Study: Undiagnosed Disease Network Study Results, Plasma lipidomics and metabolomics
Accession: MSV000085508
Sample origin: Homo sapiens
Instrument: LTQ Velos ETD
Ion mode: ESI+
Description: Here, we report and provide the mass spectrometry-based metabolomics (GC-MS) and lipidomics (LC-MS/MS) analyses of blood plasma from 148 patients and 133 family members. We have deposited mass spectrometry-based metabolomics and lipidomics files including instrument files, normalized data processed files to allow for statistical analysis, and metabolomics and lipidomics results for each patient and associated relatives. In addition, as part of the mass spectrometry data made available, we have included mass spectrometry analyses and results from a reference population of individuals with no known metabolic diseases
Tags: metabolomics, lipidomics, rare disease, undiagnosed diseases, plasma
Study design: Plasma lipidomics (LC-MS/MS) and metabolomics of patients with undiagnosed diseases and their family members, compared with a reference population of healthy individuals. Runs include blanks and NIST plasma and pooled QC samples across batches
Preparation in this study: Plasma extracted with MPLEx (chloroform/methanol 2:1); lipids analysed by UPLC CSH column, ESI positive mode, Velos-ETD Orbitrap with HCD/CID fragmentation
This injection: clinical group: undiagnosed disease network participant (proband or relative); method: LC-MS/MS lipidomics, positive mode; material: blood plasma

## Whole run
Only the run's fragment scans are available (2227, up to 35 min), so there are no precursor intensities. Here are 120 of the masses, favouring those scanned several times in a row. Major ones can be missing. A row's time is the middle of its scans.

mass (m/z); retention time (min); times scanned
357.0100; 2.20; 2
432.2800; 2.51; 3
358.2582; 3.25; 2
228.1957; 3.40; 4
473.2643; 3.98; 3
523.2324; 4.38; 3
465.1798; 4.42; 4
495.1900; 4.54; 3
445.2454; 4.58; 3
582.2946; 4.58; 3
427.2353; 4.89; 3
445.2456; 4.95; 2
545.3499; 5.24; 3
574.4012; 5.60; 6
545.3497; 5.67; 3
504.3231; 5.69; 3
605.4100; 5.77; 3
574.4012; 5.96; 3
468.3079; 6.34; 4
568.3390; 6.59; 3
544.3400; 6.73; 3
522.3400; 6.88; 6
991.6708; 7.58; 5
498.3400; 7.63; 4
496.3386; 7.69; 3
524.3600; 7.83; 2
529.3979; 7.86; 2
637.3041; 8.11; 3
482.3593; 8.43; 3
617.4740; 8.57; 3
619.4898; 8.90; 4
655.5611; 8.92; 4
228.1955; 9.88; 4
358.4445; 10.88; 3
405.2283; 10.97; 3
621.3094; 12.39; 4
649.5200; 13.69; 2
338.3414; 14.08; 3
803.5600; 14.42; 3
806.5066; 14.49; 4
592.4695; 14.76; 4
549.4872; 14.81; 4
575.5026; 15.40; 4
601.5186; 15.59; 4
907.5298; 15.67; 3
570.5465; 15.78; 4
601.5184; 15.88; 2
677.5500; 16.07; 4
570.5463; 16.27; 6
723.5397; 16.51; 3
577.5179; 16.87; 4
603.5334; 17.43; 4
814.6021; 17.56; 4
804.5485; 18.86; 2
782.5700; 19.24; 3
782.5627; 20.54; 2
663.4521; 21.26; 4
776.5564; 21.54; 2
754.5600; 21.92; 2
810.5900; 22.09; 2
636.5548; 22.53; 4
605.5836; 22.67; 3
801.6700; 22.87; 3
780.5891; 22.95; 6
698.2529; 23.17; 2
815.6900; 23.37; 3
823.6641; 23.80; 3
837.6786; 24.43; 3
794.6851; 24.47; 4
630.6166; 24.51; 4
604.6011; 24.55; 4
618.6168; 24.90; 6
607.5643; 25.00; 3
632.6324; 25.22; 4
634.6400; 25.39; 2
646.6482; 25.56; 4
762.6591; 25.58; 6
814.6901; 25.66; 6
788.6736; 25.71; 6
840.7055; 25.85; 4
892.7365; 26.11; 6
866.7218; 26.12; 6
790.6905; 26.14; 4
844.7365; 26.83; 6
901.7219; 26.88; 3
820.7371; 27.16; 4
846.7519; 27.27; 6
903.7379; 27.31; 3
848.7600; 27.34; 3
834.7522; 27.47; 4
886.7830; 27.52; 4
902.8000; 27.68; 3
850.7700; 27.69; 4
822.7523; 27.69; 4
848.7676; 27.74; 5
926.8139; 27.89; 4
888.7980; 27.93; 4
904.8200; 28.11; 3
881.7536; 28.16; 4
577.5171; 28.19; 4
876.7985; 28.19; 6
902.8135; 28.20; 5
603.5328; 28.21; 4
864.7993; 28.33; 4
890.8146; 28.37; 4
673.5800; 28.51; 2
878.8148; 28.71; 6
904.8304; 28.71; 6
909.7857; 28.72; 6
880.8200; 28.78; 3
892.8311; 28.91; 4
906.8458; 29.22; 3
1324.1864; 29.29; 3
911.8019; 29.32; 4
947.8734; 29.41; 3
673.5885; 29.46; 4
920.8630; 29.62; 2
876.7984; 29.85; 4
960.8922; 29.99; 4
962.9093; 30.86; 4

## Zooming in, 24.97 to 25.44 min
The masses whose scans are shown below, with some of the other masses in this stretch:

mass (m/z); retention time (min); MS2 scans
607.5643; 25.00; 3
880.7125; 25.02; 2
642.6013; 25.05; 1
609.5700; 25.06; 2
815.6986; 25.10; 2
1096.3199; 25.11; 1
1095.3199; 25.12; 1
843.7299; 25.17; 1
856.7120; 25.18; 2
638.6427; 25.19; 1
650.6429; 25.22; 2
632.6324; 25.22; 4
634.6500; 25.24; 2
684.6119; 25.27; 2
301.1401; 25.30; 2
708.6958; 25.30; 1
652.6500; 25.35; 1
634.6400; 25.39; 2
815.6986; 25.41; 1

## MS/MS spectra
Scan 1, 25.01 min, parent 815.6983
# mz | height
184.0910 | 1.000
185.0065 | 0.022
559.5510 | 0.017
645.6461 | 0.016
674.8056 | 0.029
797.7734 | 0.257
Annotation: Tentative composition C47H96N2O6P+. Much of the strong signal is not assigned to this ion.

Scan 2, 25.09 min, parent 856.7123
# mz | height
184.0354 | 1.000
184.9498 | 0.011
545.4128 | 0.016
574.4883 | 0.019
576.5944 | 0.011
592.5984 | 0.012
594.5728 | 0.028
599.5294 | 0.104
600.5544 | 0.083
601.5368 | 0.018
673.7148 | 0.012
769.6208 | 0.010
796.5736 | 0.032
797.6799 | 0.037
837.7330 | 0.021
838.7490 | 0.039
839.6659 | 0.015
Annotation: Tentative composition C50H99NO7P+. This scan alone may not settle the call.

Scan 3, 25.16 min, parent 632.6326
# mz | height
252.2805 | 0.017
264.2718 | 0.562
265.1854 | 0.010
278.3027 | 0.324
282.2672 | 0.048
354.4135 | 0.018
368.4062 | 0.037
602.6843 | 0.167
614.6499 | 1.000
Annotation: Tentative composition C42H82NO2+. This scan alone may not settle the call. Much of the strong signal is not assigned to this ion.

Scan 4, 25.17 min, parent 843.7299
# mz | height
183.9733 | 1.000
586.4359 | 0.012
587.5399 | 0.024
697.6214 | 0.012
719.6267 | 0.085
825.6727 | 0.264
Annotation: Ion formula C49H100N2O6P+; adduct and structure open. This scan alone may not settle the call.

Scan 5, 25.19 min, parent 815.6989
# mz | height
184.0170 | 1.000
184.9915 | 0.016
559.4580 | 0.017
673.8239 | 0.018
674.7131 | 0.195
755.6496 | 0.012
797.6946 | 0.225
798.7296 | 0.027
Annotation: Tentative composition C47H96N2O6P+. This scan alone may not settle the call.

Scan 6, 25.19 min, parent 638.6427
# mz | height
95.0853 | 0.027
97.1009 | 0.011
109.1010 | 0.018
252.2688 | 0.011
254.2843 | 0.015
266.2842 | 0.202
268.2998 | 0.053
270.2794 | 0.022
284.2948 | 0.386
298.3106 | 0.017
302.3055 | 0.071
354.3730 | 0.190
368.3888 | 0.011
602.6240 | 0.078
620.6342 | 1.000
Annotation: Likely the lipid Cer 41:0;O2 (C41H83NO3, [M+H]+).
Assigned peaks: 620.6342: C41H82NO2+ (H2O lost); 602.6240: C41H80NO+ (2 H2O lost); 354.3730: C23H48NO+; 302.3055: C18H40NO2+; 284.2948: C18H38NO+; 268.2998: C18H38N+; 266.2842: C18H36N+

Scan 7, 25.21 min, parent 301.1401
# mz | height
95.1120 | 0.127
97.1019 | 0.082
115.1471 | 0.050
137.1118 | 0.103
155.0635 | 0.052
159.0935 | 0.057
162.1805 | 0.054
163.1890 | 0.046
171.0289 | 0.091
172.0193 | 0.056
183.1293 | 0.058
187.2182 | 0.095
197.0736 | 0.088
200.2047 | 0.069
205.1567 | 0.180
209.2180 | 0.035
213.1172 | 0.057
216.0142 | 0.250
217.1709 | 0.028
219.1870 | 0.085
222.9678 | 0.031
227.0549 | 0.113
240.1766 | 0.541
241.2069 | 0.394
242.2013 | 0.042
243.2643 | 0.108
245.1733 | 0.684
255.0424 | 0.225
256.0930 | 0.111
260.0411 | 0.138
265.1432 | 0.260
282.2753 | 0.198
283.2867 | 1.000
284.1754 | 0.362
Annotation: Ion formula C16H22NaO4+; adduct and structure open. Another ion of the same compound would help confirm this. Much of the strong signal is not assigned to this ion.

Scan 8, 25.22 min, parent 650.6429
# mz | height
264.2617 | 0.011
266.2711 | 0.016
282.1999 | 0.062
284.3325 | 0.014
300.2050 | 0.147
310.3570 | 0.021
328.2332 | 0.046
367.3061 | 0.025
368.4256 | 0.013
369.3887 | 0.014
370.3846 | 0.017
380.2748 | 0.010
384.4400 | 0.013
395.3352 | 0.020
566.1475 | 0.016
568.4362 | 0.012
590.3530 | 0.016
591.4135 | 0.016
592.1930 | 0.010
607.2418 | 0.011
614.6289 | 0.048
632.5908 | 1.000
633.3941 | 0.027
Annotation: Ion formula C42H84NO3+; adduct and structure open. This scan alone may not settle the call. Much of the strong signal is not assigned to this ion.

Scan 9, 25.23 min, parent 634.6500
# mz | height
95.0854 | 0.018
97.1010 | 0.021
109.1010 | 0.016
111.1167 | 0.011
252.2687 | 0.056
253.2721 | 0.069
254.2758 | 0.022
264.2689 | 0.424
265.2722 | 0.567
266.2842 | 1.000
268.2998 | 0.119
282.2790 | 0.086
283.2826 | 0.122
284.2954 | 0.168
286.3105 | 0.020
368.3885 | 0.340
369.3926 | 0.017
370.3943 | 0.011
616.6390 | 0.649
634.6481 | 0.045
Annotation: Tentative composition C42H84NO2+.
Assigned peaks: 634.6481: precursor; 616.6390: C42H82NO+ (H2O lost); 368.3885: C24H50NO+; 284.2954: C18H38NO+; 282.2790: C18H36NO+; 268.2998: C18H38N+; 266.2842: C18H36N+; 264.2689: C18H34N+; 252.2687: C17H34N+
Chance of each structure for C42H83NO2 [M+H]+: N-[(E,2S,3R)-3-hydroxyoctadec-4-en-2-yl]tetracosanamide, CCCCCCCCCCCCCC=CC(O)C(C)NC(=O)CCCCCCCCCCCCCCCCCCCCCCC 0.12; CCCCCCCCCCCCCC=CC(O)CCNC(=O)CCCCCCCCCCCCCCCCCCCCCCC (in silico) 0.05; CCCCCCCCCCCCCC=CCC(CO)NC(=O)CCCCCCCCCCCCCCCCCCCCCCC (in silico) 0.03; not listed 0.80

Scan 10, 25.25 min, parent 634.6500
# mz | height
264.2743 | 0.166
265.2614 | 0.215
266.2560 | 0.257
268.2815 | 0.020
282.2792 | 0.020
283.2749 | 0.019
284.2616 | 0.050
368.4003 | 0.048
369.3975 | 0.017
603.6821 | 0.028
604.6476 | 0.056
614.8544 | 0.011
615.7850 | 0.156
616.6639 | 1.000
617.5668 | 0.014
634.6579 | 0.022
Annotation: Tentative composition C42H84NO2+. This scan alone may not settle the call. Much of the strong signal is not assigned to this ion.

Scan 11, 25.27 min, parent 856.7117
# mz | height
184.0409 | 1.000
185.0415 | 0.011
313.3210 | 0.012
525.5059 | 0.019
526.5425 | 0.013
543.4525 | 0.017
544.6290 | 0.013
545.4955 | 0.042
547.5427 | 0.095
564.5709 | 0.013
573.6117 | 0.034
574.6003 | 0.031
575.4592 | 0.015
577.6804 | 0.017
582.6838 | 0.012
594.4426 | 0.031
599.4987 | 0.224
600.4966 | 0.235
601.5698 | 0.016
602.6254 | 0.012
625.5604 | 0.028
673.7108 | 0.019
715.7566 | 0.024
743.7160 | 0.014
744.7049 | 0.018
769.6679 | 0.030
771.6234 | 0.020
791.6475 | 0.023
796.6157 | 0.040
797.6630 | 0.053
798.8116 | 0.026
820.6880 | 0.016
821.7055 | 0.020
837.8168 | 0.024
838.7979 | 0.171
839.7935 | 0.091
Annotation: Tentative composition C50H99NO7P+. This scan alone may not settle the call.

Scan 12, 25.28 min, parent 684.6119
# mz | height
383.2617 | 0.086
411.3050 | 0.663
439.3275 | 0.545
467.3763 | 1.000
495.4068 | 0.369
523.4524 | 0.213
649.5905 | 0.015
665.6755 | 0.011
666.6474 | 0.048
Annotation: Tentative composition C41H82NO6+. Much of the strong signal is not assigned to this ion.

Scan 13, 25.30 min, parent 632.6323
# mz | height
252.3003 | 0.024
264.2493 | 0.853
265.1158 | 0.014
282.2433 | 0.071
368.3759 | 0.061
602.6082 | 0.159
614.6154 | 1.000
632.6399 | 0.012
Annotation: Ion formula C42H82NO2+; adduct and structure open. This scan alone may not settle the call. Much of the strong signal is not assigned to this ion.

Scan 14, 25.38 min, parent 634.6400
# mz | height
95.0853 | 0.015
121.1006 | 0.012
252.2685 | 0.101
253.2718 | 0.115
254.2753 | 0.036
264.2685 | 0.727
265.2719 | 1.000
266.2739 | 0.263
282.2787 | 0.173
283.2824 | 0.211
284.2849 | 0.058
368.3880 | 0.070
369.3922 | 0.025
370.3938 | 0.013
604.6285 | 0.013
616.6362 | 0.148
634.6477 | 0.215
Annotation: Tentative composition C42H82NO2+. What was isolated is the M+2 isotope of that ion.

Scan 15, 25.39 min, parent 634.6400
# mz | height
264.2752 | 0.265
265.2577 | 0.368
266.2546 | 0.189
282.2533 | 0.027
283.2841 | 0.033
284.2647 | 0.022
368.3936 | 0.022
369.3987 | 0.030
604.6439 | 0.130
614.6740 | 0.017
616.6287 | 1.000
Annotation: Tentative composition C42H82NO2+. What was isolated is the M+2 isotope of that ion.

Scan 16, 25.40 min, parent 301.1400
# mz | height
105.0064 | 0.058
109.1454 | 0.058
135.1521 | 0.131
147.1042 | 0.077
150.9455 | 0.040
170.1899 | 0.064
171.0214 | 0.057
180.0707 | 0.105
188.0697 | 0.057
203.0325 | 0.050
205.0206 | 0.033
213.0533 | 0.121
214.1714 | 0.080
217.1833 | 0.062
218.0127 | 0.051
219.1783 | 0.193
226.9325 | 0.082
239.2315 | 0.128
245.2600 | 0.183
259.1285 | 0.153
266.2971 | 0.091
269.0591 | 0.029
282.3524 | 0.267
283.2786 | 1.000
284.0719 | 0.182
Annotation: Ion formula C16H22NaO4+; adduct and structure open. Another ion of the same compound would help confirm this. Much of the strong signal is not assigned to this ion.

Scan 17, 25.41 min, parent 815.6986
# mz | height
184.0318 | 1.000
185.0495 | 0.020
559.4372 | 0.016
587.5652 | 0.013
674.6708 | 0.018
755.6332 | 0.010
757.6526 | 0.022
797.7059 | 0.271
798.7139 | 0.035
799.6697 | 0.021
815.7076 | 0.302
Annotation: Likely the lipid SM 42:1;O2 (C47H95N2O6P, [M+H]+).

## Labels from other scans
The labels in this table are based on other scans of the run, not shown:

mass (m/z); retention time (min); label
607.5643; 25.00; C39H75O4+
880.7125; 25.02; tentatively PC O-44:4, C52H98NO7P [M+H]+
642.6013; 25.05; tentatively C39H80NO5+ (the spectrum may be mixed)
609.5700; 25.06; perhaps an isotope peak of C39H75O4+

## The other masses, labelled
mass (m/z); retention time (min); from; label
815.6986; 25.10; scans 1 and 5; tentatively C47H96N2O6P+ (the spectrum may be mixed)
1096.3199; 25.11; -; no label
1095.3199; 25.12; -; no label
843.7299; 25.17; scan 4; probably C49H100N2O6P+
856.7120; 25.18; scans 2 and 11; tentatively C50H99NO7P+
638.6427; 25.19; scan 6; likely Cer 41:0;O2, C41H83NO3 [M+H]+
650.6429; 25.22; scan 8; probably C42H84NO3+ (the spectrum may be mixed)
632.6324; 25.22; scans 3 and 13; tentatively C42H82NO2+ (the spectrum may be mixed)
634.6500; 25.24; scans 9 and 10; tentatively C42H84NO2+
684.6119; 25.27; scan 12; tentatively C41H82NO6+ (the spectrum may be mixed)
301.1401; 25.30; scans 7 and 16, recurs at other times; probably C16H22NaO4+ (the spectrum may be mixed) (perhaps background, or a peak's tail)
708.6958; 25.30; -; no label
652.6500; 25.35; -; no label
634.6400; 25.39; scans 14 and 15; perhaps an isotope peak of C42H82NO2+
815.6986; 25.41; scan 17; likely SM 42:1;O2, C47H95N2O6P [M+H]+